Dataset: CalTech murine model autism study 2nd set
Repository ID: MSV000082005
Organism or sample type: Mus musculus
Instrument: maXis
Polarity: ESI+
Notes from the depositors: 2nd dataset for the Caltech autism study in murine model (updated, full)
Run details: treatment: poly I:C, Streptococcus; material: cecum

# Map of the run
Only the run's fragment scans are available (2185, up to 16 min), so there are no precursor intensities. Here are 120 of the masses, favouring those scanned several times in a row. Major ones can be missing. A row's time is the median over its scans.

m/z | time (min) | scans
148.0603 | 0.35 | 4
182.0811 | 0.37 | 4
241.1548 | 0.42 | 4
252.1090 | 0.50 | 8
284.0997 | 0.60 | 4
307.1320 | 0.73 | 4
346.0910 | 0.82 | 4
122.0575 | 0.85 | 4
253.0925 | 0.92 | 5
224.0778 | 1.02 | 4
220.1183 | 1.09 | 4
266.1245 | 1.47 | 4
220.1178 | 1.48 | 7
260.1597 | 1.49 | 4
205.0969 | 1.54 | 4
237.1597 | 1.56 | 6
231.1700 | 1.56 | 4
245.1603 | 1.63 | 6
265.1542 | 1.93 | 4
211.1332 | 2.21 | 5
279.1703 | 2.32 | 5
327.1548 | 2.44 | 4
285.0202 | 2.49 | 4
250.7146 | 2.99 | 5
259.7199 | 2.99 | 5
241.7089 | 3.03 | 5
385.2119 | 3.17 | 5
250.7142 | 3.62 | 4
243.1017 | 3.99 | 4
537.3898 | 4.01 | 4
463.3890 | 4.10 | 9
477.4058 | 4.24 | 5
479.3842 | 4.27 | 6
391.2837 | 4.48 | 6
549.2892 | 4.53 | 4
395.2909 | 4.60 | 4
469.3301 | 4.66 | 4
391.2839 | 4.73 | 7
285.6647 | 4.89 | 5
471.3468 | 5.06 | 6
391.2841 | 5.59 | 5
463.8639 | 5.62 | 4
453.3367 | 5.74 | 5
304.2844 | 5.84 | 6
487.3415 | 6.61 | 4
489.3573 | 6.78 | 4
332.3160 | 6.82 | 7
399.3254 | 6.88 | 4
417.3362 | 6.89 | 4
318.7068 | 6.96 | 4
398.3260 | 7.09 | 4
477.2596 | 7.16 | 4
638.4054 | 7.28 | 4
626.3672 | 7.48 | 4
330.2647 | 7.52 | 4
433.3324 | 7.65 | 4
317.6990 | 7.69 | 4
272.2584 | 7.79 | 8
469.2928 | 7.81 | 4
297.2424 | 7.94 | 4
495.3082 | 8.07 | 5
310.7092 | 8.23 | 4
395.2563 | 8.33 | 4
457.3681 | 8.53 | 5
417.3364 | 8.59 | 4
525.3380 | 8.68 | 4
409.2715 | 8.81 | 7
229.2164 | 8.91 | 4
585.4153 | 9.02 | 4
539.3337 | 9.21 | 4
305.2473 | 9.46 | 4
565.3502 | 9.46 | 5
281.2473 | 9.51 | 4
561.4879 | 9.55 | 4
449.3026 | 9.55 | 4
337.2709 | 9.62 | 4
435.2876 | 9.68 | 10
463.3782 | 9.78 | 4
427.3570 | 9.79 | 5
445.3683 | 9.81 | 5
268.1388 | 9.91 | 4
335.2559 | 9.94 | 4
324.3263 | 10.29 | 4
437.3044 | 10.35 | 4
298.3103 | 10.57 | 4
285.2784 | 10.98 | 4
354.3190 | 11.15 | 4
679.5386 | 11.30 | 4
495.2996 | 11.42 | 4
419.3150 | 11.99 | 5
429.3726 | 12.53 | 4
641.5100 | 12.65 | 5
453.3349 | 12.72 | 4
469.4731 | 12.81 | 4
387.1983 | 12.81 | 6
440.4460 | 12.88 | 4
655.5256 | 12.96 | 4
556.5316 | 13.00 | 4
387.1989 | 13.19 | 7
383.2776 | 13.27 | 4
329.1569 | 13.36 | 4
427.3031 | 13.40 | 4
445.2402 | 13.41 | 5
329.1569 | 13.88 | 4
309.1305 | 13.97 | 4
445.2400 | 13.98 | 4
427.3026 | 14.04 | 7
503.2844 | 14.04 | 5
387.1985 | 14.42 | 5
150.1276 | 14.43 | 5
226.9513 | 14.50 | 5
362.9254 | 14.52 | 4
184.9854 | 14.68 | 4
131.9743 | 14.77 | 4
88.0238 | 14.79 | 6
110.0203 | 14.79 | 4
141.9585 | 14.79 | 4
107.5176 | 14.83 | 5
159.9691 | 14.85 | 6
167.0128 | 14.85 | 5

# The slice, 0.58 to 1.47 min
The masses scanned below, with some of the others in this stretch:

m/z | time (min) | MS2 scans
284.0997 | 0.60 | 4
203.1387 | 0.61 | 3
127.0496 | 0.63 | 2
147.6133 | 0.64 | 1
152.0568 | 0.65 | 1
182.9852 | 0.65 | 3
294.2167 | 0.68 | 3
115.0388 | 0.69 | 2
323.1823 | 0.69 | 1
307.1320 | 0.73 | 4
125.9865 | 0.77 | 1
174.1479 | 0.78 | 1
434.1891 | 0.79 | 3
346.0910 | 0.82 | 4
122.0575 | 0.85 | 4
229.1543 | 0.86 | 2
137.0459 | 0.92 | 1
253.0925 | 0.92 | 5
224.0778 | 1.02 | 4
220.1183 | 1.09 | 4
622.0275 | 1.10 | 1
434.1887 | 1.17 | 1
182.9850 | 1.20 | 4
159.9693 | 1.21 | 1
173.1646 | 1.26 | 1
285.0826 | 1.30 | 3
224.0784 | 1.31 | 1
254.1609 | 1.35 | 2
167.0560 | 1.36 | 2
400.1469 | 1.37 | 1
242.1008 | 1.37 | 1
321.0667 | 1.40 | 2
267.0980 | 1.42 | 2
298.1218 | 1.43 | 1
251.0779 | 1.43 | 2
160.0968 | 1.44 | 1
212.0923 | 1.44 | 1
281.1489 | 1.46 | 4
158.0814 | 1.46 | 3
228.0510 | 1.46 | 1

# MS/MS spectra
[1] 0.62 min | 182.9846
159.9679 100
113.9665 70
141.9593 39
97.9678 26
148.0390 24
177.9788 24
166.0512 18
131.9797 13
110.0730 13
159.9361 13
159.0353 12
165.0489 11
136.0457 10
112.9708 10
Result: Likely inorganic or metal-containing ion. A better scan would help confirm this. (p = 0.76)

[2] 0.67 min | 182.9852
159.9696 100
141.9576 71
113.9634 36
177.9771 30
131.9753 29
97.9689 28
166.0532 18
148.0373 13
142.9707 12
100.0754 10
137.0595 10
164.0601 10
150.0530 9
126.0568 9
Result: Likely inorganic or metal-containing ion. (p = 0.80)

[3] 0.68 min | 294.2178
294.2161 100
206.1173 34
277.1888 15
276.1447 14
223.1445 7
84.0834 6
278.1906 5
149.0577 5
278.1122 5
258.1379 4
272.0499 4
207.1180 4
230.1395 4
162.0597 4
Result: Tentative composition C16H28N3O2+.

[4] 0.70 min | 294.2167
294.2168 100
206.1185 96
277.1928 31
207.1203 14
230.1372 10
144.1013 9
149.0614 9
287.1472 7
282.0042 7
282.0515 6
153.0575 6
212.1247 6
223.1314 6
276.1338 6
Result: Likely formula C16H27N3O2 ([M+H]+, ion C16H28N3O2+). A better scan would help confirm this. (p = 0.72).
Assigned peaks:
- m/z 294.2168 precursor
- m/z 277.1928 C16H25N2O2+
- m/z 206.1185 C12H16NO2+
- m/z 144.1013 C7H14NO2+

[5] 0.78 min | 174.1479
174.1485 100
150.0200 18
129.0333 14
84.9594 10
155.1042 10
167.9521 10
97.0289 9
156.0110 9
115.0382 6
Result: Tentative composition C9H20NO2+. A better scan would help confirm this.

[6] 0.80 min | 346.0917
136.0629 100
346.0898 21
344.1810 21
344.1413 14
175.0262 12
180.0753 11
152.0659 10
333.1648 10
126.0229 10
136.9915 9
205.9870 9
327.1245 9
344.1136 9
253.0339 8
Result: Likely formula C11H16N5O6P ([M+H]+, ion C11H17N5O6P+). A better scan would help confirm this. (p = 0.87).
Structure candidates for C11H16N5O6P [M+H]+, most likely first:
- COC1CC(n2cnc3c(N)ncnc32)OC1COP(=O)(O)O: 0.15
- COP(=O)(O)OCC1OC(n2cnc3c(N)ncnc32)CC1O: 0.12
- other: 0.73
Assigned peaks:
- m/z 346.0898 precursor
- m/z 253.0339 C5H10N4O6P+

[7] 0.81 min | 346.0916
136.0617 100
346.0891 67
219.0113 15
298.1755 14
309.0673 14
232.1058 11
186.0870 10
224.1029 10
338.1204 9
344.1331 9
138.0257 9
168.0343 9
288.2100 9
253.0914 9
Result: Likely formula C11H16N5O6P ([M+H]+, ion C11H17N5O6P+). A better scan would help confirm this. (p = 0.89).
Structure candidates for C11H16N5O6P [M+H]+, most likely first:
- COC1CC(n2cnc3c(N)ncnc32)OC1COP(=O)(O)O: 0.15
- COP(=O)(O)OCC1OC(n2cnc3c(N)ncnc32)CC1O: 0.12
- other: 0.73
Assigned peaks:
- m/z 346.0891 precursor
- m/z 224.1029 C10H14N3O3+
- m/z 186.0870 C7H12N3O3+

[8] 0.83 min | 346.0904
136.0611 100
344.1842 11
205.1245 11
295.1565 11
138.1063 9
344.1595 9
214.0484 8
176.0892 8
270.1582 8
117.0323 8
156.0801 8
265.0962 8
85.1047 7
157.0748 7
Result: Tentative composition C11H17N5O6P+. A better scan would help confirm this.

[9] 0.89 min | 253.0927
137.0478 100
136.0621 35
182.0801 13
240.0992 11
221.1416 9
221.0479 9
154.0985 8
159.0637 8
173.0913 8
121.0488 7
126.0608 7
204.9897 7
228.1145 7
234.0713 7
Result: Likely formula C10H12N4O4 ([M+H]+, ion C10H13N4O4+). A better scan would help confirm this. (p = 0.71).
Assigned peaks:
- m/z 154.0985 C7H12N3O+
- m/z 137.0478 C7H7NO2+•
- m/z 136.0621 C7H8N2O+•
- m/z 121.0488 C4H9O4+

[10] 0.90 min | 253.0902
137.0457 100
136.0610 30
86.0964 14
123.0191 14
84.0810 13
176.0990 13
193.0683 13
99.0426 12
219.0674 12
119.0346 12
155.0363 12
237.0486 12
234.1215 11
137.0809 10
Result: Mass differences fit C2H4O2 to 193.0683. No formula scored well. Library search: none.

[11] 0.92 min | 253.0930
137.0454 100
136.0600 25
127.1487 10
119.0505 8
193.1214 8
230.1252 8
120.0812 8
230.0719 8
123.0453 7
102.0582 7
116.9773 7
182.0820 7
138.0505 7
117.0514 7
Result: Likely formula C10H12N4O4 ([M+H]+, ion C10H13N4O4+). (p = 0.77).
Structure candidates for C10H12N4O4 [M+H]+, most likely first:
- Deoxyinosine, O=c1[nH]cnc2c1ncn2C1CC(O)C(CO)O1: 0.34
- O=c1[nH]cnc2c1ncn2C1OC(CO)CC1O: 0.06
- other: 0.60
Assigned peaks:
- m/z 182.0820 C9H12NO3+
- m/z 137.0454 C5H5N4O+
- m/z 136.0600 C4H10NO4+
- m/z 123.0453 C7H7O2+
- m/z 120.0812 C8H10N+
- m/z 119.0505 C8H7O+

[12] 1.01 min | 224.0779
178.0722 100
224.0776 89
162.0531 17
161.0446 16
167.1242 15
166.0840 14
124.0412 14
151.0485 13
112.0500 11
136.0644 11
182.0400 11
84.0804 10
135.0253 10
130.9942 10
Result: Tentative composition C8H10N5O3+. (p = 0.62).
Structure candidates for C8H9N5O3 [M+H]+, most likely first:
- 2-[(6-oxo-1,7-dihydropurin-2-yl)amino]propanoic acid, CC(Nc1nc2nc[nH]c2c(=O)[nH]1)C(=O)O: 0.20
- 3-(6-aminopurin-9-yl)-2-hydroxypropanoic acid, Nc1ncnc2c1ncn2CC(O)C(=O)O: 0.16
- other: 0.64
Assigned peaks:
- m/z 224.0776 precursor
- m/z 178.0722 C7H8N5O+
- m/z 166.0840 C7H10N4O+•
- m/z 162.0531 C7H6N4O+•
- m/z 151.0485 C5H5N5O+•
- m/z 136.0644 C7H8N2O+•
- m/z 112.0500 C4H6N3O+
- m/z 84.0804 C5H10N+

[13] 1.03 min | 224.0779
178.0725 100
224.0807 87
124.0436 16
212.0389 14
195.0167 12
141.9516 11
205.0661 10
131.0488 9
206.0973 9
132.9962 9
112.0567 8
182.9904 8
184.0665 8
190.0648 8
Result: Mass differences fit CH2O2 to 178.0725. No formula scored well. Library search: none.

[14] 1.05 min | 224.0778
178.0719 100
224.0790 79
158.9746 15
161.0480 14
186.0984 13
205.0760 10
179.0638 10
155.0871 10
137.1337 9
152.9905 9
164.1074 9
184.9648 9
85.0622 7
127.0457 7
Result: Tentative composition C8H10N5O3+. (p = 0.58).
Structure candidates for C8H9N5O3 [M+H]+, most likely first:
- 2-[(6-oxo-1,7-dihydropurin-2-yl)amino]propanoic acid, CC(Nc1nc2nc[nH]c2c(=O)[nH]1)C(=O)O: 0.29
- other: 0.71
Assigned peaks:
- m/z 224.0790 precursor
- m/z 178.0719 C7H8N5O+

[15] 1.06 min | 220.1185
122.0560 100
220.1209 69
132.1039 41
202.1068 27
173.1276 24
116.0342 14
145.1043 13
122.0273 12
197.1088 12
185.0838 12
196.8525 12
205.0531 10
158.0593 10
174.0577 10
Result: Mass differences fit H2O to 202.1068. Low-mass fragments fit 116.0342 C4H6NO3+. No formula scored well. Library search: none.

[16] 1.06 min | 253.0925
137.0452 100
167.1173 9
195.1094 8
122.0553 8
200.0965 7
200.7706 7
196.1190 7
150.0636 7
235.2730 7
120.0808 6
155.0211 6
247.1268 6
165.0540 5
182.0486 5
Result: [M+H]+ of C10H12N4O4; a weak lead is Deoxyinosine, O=c1[nH]cnc2c1ncn2C1CC(O)C(CO)O1 or something close to it. (p = 0.55).
Structure candidates for C10H12N4O4 [M+H]+, most likely first:
- Deoxyinosine, O=c1[nH]cnc2c1ncn2C1CC(O)C(CO)O1: 0.10
- O=c1[nH]cnc2c1ncn2C1OC(CO)CC1O: 0.04
- other: 0.86
Assigned peaks:
- m/z 155.0211 C4H3N4O3+
- m/z 137.0452 C5H5N4O+
- m/z 120.0808 C8H10N+

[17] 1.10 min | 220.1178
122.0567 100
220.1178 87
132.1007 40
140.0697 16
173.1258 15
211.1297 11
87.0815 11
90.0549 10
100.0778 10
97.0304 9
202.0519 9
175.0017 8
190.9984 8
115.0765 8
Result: Tentative composition C9H18NO5+. A better scan would help confirm this. (p = 0.85).
Assigned peaks:
- m/z 220.1178 precursor
- m/z 140.0697 C7H10NO2+
- m/z 115.0765 C6H11O2+
- m/z 90.0549 C3H8NO2+
- m/z 87.0815 C5H11O+

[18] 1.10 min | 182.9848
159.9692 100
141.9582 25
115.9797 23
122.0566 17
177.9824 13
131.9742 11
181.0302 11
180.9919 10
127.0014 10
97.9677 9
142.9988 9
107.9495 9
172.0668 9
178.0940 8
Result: Likely inorganic or metal-containing ion. A better scan would help confirm this. (p = 0.77)

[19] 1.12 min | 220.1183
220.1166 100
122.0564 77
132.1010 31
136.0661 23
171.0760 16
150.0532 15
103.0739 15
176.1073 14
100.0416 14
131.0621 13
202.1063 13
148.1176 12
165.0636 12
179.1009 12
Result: Tentative composition C9H18NO5+. A better scan would help confirm this.

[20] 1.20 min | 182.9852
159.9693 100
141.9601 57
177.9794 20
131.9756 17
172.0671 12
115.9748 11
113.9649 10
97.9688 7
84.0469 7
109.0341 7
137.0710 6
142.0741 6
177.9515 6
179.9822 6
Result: Likely inorganic or metal-containing ion. (p = 0.80)

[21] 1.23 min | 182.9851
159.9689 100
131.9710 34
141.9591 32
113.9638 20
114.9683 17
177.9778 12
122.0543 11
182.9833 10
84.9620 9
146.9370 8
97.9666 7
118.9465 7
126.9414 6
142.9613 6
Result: Likely inorganic or metal-containing ion. (p = 0.80)

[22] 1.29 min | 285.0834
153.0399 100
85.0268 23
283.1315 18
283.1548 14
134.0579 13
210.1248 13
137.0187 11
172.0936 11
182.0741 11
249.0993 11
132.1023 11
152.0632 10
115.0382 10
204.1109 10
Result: Tentative composition C10H13N4O6+. (p = 0.87).
Structure candidates for C10H12N4O6 [M+H]+, most likely first:
- O=c1[nH][nH]c(=O)c2c1ncn2C1OC(CO)C(O)C1O: 0.05
- O=c1[nH]cnc2c1[nH]c(=O)n2C1OC(CO)C(O)C1O: 0.05
- other: 0.90
Assigned peaks:
- m/z 137.0187 C2H5N2O5+

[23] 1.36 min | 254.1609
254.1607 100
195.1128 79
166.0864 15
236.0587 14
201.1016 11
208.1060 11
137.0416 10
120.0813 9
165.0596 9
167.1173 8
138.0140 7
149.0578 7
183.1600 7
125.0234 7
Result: Likely formula C11H19N5O2 ([M+H]+, ion C11H20N5O2+). A better scan would help confirm this. (p = 0.74).
Structure candidates for C11H19N5O2 [M+H]+, most likely first:
- Verpacamide A, NC(N)=NCCCC1NC(=O)C2CCCN2C1=O: 0.49
- other: 0.51
Assigned peaks:
- m/z 254.1607 precursor
- m/z 195.1128 C10H15N2O2+
- m/z 183.1600 C9H19N4+
- m/z 167.1173 C9H15N2O+
- m/z 166.0864 C9H12NO2+
- m/z 120.0813 C8H10N+

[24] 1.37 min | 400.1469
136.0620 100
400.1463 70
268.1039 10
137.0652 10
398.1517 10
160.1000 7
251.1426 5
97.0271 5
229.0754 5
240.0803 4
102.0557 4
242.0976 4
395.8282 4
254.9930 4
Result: Tentative composition C15H22N5O8+. (p = 0.58). Class: Purine nucleosides.
Structure candidates for C15H21N5O8 [M+H]+, most likely first:
- Nc1ncnc2c1ncn2C1OC(COC2OC(CO)C(O)C2O)C(O)C1O: 0.18
- Nc1ncnc2c1ncn2C1OC(CO)C(O)C1OC1OC(CO)C(O)C1O: 0.12
- Nc1ncnc2c1ncn2C1OC(CO)C(OC2OC(CO)C(O)C2O)C1O: 0.12
- Nc1ncnc2c1ncn2C1OC(COC2OCC(O)C(O)C2O)C(O)C1O: 0.05
- other: 0.53
Assigned peaks:
- m/z 400.1463 precursor
- m/z 268.1039 C10H14N5O4+
- m/z 136.0620 C5H6N5+
- m/z 102.0557 C4H8NO2+

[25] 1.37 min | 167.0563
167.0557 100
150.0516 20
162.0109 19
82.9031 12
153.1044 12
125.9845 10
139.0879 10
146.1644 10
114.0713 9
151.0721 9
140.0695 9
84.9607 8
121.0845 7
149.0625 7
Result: No formula scored well. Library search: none.

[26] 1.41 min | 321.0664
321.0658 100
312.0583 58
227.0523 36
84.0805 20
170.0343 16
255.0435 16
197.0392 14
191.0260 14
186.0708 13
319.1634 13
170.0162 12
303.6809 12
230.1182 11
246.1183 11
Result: Low-mass fragments fit 84.0805 C5H10N+. No formula scored well. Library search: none.

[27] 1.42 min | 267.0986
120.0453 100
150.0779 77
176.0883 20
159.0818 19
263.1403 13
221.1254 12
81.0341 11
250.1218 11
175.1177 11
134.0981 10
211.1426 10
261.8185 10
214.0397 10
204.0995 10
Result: Likely formula C12H14N2O5 ([M+H]+, ion C12H15N2O5+). A better scan would help confirm this. (p = 0.75).
Structure candidates for C12H14N2O5 [M+H]+, most likely first:
- Aminobenzoyl-glutamate, Nc1ccc(C(=O)NC(CCC(=O)O)C(=O)O)cc1: 0.25
- other: 0.75
Assigned peaks:
- m/z 159.0818 C11H11O+
- m/z 150.0779 C8H10N2O+•
- m/z 120.0453 C7H6NO+
- m/z 81.0341 C5H5O+

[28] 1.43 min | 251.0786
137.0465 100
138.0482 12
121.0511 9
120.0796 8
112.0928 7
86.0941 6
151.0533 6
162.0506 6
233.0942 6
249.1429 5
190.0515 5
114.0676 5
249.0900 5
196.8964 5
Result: Tentative composition C10H11N4O4+. (p = 0.69).
Structure candidates for C10H12N4O5 [M+H-H2O]+, most likely first:
- Inosine, O=c1nc[nH]c2c1ncn2C1OC(CO)C(O)C1O: 0.10
- other: 0.90
Assigned peaks:
- m/z 162.0506 C4H8N3O4+
- m/z 137.0465 C5H5N4O+
- m/z 121.0511 C5H5N4+

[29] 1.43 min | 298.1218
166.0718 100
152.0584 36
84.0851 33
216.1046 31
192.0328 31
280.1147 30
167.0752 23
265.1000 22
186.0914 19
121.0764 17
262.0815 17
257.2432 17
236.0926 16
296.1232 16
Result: No formula scored well. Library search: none.

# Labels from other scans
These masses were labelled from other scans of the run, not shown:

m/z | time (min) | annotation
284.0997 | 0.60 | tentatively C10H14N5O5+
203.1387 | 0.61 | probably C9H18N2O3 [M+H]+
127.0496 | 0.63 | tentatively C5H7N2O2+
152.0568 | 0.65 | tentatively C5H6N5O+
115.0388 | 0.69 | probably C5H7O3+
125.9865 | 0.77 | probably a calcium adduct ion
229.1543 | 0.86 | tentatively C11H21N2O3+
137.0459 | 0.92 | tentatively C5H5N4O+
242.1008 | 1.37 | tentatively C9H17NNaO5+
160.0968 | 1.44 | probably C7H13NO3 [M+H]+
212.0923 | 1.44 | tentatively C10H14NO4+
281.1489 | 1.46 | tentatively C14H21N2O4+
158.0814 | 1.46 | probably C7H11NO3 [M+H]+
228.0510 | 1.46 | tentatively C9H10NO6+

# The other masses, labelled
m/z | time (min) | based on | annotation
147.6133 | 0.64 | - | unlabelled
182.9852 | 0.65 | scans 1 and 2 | probably an inorganic or metal-containing ion
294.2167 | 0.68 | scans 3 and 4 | probably C16H27N3O2 [M+H]+
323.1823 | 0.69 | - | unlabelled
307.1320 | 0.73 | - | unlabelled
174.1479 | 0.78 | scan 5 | tentatively C9H20NO2+
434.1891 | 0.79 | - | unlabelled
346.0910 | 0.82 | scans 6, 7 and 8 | probably C11H16N5O6P [M+H]+
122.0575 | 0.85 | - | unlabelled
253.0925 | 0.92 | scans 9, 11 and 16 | tentatively Deoxyinosine or an isomer, C10H12N4O4 [M+H]+
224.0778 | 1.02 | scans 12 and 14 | tentatively C8H10N5O3+
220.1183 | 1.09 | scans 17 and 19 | tentatively C9H18NO5+
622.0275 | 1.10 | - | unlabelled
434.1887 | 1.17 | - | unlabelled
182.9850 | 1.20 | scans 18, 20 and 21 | probably an inorganic or metal-containing ion
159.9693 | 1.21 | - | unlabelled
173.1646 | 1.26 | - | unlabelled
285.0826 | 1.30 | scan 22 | tentatively C10H13N4O6+
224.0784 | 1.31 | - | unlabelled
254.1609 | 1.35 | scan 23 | probably C11H19N5O2 [M+H]+
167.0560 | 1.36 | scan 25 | unlabelled
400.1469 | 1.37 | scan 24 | tentatively C15H22N5O8+
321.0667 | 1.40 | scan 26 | unlabelled
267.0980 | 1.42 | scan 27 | probably C12H14N2O5 [M+H]+
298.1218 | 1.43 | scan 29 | unlabelled
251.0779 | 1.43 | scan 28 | tentatively C10H11N4O4+